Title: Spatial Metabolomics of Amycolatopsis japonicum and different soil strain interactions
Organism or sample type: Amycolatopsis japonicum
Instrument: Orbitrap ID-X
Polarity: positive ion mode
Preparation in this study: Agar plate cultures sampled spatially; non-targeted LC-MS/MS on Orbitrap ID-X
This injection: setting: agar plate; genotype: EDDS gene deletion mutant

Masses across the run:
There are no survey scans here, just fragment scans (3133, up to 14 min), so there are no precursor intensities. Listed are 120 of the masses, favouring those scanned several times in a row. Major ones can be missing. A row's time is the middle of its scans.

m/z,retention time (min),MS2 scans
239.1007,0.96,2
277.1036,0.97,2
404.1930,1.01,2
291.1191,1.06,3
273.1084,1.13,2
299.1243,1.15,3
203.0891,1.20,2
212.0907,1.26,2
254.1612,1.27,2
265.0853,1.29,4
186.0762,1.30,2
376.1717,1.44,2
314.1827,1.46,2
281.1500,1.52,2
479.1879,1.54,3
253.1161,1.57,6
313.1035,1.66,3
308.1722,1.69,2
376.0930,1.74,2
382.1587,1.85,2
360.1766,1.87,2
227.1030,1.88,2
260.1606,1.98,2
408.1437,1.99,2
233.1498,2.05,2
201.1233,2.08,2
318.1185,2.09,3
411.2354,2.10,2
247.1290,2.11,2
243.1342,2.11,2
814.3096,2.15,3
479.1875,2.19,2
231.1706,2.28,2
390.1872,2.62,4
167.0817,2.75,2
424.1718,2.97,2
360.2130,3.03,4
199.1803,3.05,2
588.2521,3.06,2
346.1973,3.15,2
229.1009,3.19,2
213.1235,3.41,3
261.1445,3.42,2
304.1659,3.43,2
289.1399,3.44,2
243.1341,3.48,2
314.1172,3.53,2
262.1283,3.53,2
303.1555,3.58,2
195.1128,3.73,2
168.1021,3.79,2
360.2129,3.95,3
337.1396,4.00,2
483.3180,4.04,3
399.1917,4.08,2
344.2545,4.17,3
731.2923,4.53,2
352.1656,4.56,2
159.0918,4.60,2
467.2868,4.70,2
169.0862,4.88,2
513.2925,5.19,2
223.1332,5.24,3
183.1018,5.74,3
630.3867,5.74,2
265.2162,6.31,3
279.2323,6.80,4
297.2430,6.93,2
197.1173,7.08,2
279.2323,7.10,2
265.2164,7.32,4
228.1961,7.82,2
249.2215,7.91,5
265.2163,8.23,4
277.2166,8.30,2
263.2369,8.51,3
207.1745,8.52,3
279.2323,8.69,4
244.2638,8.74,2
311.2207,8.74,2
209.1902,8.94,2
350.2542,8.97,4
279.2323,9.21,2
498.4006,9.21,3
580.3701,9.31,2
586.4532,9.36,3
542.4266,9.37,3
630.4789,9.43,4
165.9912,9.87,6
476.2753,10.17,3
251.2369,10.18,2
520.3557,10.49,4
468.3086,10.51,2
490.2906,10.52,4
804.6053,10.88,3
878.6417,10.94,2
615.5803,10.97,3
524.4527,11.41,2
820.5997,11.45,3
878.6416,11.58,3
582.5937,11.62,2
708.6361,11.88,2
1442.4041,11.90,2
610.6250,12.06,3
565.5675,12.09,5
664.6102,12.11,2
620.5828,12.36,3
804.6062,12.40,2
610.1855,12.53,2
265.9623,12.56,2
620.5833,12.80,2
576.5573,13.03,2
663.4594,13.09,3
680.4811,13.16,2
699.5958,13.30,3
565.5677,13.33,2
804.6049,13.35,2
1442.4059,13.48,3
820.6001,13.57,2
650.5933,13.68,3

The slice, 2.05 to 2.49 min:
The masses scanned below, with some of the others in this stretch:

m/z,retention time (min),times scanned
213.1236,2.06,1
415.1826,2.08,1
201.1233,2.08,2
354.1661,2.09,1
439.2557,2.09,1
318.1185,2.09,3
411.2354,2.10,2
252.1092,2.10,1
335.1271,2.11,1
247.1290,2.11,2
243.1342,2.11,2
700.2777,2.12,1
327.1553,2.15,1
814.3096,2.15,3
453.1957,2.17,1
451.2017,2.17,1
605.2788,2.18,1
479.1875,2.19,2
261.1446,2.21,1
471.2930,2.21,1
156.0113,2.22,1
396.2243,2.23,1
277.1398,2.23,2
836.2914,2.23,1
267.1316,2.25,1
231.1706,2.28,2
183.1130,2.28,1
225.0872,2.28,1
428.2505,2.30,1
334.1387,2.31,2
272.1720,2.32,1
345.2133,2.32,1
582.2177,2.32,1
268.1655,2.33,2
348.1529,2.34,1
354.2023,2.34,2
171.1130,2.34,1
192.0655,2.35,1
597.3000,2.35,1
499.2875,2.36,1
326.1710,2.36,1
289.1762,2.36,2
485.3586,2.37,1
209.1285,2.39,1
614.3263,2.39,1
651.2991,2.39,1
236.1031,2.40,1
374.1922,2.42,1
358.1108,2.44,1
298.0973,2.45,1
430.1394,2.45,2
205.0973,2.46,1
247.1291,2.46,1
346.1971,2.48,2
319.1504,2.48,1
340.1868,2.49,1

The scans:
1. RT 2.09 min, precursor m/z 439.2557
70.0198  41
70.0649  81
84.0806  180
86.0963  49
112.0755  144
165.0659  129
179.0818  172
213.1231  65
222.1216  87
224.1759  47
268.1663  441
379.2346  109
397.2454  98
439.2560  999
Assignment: Mass differences fit C2H2O to 397.2454, C2H4O2 to 379.2346. Best ion formula, uncertain: C21H35N4O6+. Another ion of the same compound would help confirm this.

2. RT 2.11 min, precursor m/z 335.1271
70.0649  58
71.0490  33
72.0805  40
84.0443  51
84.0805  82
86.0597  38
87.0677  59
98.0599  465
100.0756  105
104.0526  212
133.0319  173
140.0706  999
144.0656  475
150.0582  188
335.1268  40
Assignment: Formula candidates: C13H23N2O6S+ 0.67. If right, neutral C13H22N2O6S, [M+H]+. If C13H23N2O6S+: fragments: 150.0582 C5H12NO2S+, 144.0656 C6H10NO3+, 140.0706 C7H10NO2+, 133.0319 C5H9O2S+, 104.0526 C4H10NS+, 98.0599 C5H8NO+.

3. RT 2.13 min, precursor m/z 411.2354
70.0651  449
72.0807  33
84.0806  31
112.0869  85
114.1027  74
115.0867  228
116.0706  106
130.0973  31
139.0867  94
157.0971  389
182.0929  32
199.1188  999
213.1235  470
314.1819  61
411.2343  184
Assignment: Fragment formulas: 213.1235 C10H17N2O3+, 199.1188 C8H15N4O2+. Ion C18H31N6O5+, likely [M+H]+ of C18H30N6O5; structure open.
Structure candidates for C18H30N6O5 [M+H]+, most likely first: 16% CC(=O)NC(CCCNC(=N)N)C(=O)N1CCCC1C(=O)N1CCCC1C(=O)O (in silico) | 84% something else

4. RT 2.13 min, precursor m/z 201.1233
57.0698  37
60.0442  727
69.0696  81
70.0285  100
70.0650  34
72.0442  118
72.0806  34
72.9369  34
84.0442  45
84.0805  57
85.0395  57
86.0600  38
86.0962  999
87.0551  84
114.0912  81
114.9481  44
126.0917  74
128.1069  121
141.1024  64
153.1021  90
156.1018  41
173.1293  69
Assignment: Assigned product ions: 86.0962 C5H12N+, 60.0442 C2H6NO+. The ion is C9H17N2O3+.

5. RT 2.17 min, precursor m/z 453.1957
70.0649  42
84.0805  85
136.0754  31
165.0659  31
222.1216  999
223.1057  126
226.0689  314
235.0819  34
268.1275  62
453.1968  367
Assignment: Fragments with one fitting formula: 84.0805 C5H10N+. Formula candidates: C18H30N4NaO8+ 0.11.

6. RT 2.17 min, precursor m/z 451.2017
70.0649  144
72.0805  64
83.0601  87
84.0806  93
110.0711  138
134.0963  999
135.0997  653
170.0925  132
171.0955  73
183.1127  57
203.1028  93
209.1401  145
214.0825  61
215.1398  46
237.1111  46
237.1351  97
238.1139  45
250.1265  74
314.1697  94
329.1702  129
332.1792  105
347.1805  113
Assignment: Fragments with one fitting formula: 170.0925 C7H12N3O2+, 134.0963 C9H12N+, 110.0711 C5H8N3+, 84.0806 C5H10N+, 70.0649 C4H8N+.

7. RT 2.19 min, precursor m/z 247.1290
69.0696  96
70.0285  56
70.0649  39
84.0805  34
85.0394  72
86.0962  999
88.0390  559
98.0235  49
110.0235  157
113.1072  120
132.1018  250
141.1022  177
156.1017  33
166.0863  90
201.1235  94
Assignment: Assigned product ions: 132.1018 C6H14NO2+, 88.0390 C3H6NO2+, 86.0962 C5H12N+. Level 3: C10H18N2O5 | [M+H]+ | aspartylleucine or isomer | CC(C)CC(NC(=O)C(N)CC(=O)O)C(=O)O

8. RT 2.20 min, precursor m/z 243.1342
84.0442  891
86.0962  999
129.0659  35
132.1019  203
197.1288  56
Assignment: Assigned ions: 197.1288 C10H17N2O2+, 132.1019 C6H14NO2+, 86.0962 C5H12N+, 84.0442 C4H6NO+. The ion is C11H19N2O4+.

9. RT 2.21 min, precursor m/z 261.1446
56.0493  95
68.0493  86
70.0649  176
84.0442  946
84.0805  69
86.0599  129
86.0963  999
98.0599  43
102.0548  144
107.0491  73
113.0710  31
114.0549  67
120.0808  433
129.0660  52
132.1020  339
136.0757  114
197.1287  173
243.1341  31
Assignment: Fragment formulas: 120.0808 C8H10N+, 86.0963 C5H12N+, 84.0442 C4H6NO+. Ion C11H21N2O5+, likely [M+H]+ of C11H20N2O5; structure open.
Structure candidates for C11H20N2O5 [M+H]+, most likely first: 28% Glu-Leu, CC(C)CC(NC(=O)C(N)CCC(=O)O)C(=O)O | 6% glutamylisoleucine, CCC(C)C(NC(=O)C(N)CCC(=O)O)C(=O)O | 66% something else

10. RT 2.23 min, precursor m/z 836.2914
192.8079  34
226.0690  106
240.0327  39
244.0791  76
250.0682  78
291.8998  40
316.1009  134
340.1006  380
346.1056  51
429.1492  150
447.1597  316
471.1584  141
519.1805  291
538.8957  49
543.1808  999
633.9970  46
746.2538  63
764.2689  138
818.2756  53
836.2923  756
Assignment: Ion C32H51N3NaO21+, likely [M+Na]+ of C32H51N3O21; structure open. Likely class: Organooxygen compounds. Another ion of the same compound would help confirm this.

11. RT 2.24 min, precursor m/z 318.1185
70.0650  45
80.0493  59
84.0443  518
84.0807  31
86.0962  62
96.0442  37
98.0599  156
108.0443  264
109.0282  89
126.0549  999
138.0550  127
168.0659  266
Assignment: Assigned product ions: 168.0659 C8H10NO3+, 126.0549 C6H8NO2+, 108.0443 C6H6NO+, 84.0443 C4H6NO+. The ion is C13H20NO8+.

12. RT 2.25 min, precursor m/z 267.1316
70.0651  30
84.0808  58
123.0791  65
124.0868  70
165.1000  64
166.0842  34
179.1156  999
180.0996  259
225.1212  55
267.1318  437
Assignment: Fragments: 225.1212 C9H18N2NaO3+, 180.0996 C8H15NNaO2+, 179.1156 C8H16N2NaO+, 165.1000 C7H14N2NaO+, 84.0808 C5H10N+. Ion C11H20N2NaO4+, likely [M+Na]+ of C11H20N2O4; structure open. Likely class: Carboxylic acids and derivatives.
Structure candidates for C11H20N2O4 [M+Na]+, most likely first: 8% CC(=O)NCCCCCC(NC(C)=O)C(=O)O (in silico) | 7% CC(=O)NC(CCCCN(C)C(C)=O)C(=O)O (in silico) | 85% something else

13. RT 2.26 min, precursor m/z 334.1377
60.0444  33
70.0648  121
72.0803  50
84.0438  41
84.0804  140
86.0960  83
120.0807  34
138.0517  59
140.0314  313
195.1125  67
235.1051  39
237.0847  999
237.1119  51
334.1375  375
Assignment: Assigned ions: 237.0847 C9H14N2NaO4+, 140.0314 C4H7NNaO3+. Ion C14H21N3NaO5+, likely [M+Na]+ of C14H21N3O5; structure open.
Structure candidates for C14H21N3O5 [M+Na]+, most likely first: 15% CC(=O)NCC(=O)N1CCCC1C(=O)N1CCCC1C(=O)O (in silico) | 4% CC(NC=O)C(=O)N1CCCC1C(=O)N1CCCC1C(=O)O (in silico) | 81% something else

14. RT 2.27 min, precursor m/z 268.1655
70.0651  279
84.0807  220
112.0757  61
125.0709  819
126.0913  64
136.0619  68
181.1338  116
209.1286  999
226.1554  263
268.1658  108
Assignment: Fragments: 209.1286 C11H17N2O2+, 125.0709 C6H9N2O+. The ion is C13H22N3O3+.

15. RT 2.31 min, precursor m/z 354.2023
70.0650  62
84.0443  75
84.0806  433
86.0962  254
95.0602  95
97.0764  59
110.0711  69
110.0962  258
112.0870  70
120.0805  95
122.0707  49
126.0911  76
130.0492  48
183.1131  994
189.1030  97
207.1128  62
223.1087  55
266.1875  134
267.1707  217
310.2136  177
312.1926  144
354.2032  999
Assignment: Peaks explained: 183.1131 C9H15N2O2+, 110.0962 C7H12N+, 84.0806 C5H10N+. Best ion formula, uncertain: C17H28N3O5+.

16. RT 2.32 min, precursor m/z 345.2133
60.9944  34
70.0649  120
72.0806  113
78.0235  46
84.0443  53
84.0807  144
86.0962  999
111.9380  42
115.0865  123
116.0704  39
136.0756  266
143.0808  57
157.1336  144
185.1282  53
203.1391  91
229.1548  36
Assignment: Fragment formulas: 136.0756 C8H10NO+, 86.0962 C5H12N+, 84.0807 C5H10N+. Ion C15H29N4O5+, likely [M+H]+ of C15H28N4O5; structure open.
Structure candidates for C15H28N4O5 [M+H]+, most likely first: 13% CC(C)CC(NC(=O)C(C)NC(=O)C(C)N)C(=O)NC(C)C(=O)O (in silico) | 7% CCC(C)C(NC(=O)C(C)NC(=O)C(C)N)C(=O)NC(C)C(=O)O (in silico) | 80% something else

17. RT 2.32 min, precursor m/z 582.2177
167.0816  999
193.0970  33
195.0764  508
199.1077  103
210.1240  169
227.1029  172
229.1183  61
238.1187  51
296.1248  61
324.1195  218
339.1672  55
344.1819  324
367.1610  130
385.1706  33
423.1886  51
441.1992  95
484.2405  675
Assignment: Assigned product ions: 484.2405 C21H34N5O8+, 367.1610 C16H23N4O6+, 227.1029 C10H15N2O4+, 210.1240 C10H16N3O2+, 195.0764 C9H11N2O3+, 167.0816 C8H11N2O2+. Ion C21H37N5O12P+, likely [M+H]+ of C21H36N5O12P; structure open.

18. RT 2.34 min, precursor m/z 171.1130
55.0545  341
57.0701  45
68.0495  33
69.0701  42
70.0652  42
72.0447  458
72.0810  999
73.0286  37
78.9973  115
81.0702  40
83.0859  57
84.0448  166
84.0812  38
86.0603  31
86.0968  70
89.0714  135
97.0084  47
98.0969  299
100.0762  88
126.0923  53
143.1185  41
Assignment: Fragment formulas: 72.0810 C4H10N+, 72.0447 C3H6NO+, 55.0545 C4H7+. The ion is C8H15N2O2+.

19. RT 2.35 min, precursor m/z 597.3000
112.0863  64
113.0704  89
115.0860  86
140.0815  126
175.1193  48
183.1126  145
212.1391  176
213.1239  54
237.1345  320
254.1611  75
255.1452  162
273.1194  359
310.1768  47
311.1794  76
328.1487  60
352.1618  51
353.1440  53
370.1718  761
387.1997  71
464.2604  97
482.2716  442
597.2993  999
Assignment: The ion is C25H41N8O9+. Another ion of the same compound would help confirm this.

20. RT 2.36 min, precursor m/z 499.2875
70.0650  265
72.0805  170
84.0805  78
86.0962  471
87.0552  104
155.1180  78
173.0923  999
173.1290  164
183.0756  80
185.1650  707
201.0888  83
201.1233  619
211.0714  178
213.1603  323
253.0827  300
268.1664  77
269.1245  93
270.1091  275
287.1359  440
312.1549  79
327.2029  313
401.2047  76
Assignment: Fragment formulas: 201.1233 C9H17N2O3+, 185.1650 C10H21N2O+, 173.0923 C7H13N2O3+. Best ion formula, uncertain: C22H39N6O7+.
Structure candidates for C22H38N6O7 [M+H]+, most likely first: 17% CC(NC(=O)C(NC(=O)CNC(=O)C(N)C(C)C)C(C)C)C(=O)N1CCCC1C(=O)NCC(=O)O | 5% CCC(C)C(NC(=O)C(NC(=O)C(N)CC(N)=O)C(C)C)C(=O)N1CCCC1C(=O)NCC(=O)O (in silico) | 78% something else

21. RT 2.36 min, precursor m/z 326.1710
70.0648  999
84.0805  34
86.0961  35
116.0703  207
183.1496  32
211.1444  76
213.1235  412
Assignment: Ion C15H24N3O5+, likely [M+H]+ of C15H23N3O5; structure open.

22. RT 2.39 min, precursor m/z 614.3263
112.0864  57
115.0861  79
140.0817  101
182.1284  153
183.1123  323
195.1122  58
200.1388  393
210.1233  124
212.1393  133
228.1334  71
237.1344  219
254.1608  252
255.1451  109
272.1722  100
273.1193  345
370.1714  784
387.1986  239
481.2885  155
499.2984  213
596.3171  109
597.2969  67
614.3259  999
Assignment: Fragments: 370.1714 C15H24N5O6+, 200.1388 C9H18N3O2+. Ion C25H44N9O9+, likely [M+H]+ of C25H43N9O9; structure open.

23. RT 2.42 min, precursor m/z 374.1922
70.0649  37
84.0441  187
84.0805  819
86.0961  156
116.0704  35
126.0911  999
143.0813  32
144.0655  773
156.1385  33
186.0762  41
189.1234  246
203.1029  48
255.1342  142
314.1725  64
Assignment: Best ion formula, uncertain: C16H28N3O7+. Likely class: Carboxylic acids and derivatives.
Structure candidates for C16H27N3O7 [M+H]+, most likely first: 7% CC(=O)NCCCCC(NC(C)=O)C(=O)NC(C)C(=O)OC(C)C(=O)O | 6% CC(C)CC(NC(=O)C1OC1C(=O)O)C(=O)NCCCCC(N)C(=O)O | 87% something else

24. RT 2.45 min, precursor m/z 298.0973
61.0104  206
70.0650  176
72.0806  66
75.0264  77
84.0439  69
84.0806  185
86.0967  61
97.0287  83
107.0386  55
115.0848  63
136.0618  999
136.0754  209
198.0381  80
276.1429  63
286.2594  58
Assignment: Assigned ions: 136.0754 C8H10NO+, 136.0618 C5H6N5+, 61.0104 C2H5S+. C11H15N5O3S, seen as [M+H]+; assigned to 5'-methylthioadenosine, CSCC1OC(n2cnc3c(N)ncnc32)C(O)C1O.
Structure candidates for C11H15N5O3S [M+H]+, most likely first: 92% 5'-methylthioadenosine, CSCC1OC(n2cnc3c(N)ncnc32)C(O)C1O | 8% something else

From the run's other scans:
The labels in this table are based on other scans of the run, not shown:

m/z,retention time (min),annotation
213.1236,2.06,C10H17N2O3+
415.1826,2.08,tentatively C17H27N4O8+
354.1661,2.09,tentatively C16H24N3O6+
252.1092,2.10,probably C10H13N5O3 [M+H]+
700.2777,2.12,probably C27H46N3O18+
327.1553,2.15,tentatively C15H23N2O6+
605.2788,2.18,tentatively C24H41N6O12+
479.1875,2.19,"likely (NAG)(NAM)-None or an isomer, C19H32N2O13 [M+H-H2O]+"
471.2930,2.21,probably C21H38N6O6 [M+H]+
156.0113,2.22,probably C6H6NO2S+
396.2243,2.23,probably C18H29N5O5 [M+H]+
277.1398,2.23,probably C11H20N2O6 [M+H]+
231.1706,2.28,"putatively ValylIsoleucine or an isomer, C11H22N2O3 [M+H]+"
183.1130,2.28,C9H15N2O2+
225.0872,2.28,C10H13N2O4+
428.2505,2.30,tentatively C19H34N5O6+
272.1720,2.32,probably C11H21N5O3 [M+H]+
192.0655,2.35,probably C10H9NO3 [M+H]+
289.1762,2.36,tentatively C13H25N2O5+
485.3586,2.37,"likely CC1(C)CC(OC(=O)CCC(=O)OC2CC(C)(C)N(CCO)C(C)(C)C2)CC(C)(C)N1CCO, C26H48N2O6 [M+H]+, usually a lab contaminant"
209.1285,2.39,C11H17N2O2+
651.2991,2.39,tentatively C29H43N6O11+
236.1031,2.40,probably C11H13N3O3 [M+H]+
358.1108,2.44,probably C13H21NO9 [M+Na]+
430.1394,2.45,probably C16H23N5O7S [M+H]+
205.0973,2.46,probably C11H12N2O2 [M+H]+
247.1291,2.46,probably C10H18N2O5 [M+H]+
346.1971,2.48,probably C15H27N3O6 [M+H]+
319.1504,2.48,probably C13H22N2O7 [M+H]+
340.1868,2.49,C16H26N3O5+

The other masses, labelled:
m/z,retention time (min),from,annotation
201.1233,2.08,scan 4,C9H17N2O3+
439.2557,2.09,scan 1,tentatively C21H35N4O6+
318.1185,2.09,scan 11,C13H20NO8+
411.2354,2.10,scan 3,probably C18H30N6O5 [M+H]+
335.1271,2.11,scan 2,unknown
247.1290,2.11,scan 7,"tentatively aspartylleucine or an isomer, C10H18N2O5 [M+H]+"
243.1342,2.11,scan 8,C11H19N2O4+
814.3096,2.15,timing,probably [M+H]+ of the molecule that gives 836.2914 (C32H51N3O21)
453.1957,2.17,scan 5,unknown
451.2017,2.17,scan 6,unknown
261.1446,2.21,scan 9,probably C11H20N2O5 [M+H]+
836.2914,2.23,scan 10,probably C32H51N3O21 [M+Na]+
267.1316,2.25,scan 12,probably C11H20N2O4 [M+Na]+
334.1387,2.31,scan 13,probably C14H21N3O5 [M+Na]+
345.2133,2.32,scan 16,probably C15H28N4O5 [M+H]+
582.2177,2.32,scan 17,probably C21H36N5O12P [M+H]+
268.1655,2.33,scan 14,C13H22N3O3+
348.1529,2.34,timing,probably [M+Na]+ of the molecule that gives 326.1710 (C15H23N3O5)
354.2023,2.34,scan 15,tentatively C17H28N3O5+
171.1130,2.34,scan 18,C8H15N2O2+
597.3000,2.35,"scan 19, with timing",probably [M+H-NH3]+ of the molecule that gives 614.3263 (C25H43N9O9)
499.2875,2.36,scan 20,tentatively C22H39N6O7+
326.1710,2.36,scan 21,probably C15H23N3O5 [M+H]+
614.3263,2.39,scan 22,probably C25H43N9O9 [M+H]+
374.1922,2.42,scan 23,tentatively C16H28N3O7+
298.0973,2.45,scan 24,"5'-methylthioadenosine, C11H15N5O3S [M+H]+"

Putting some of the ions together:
- At 2.23 min, 2 masses probably come from one molecule, C32H51N3O21: 836.2914 [M+Na]+ and 814.3096 [M+H]+.
- At 2.36 min, 2 masses probably come from one molecule, C15H23N3O5: 326.1710 [M+H]+ and 348.1529 [M+Na]+.
- At 2.39 min, 2 masses probably come from one molecule, C25H43N9O9: 614.3263 [M+H]+ and 597.3000 [M+H-NH3]+.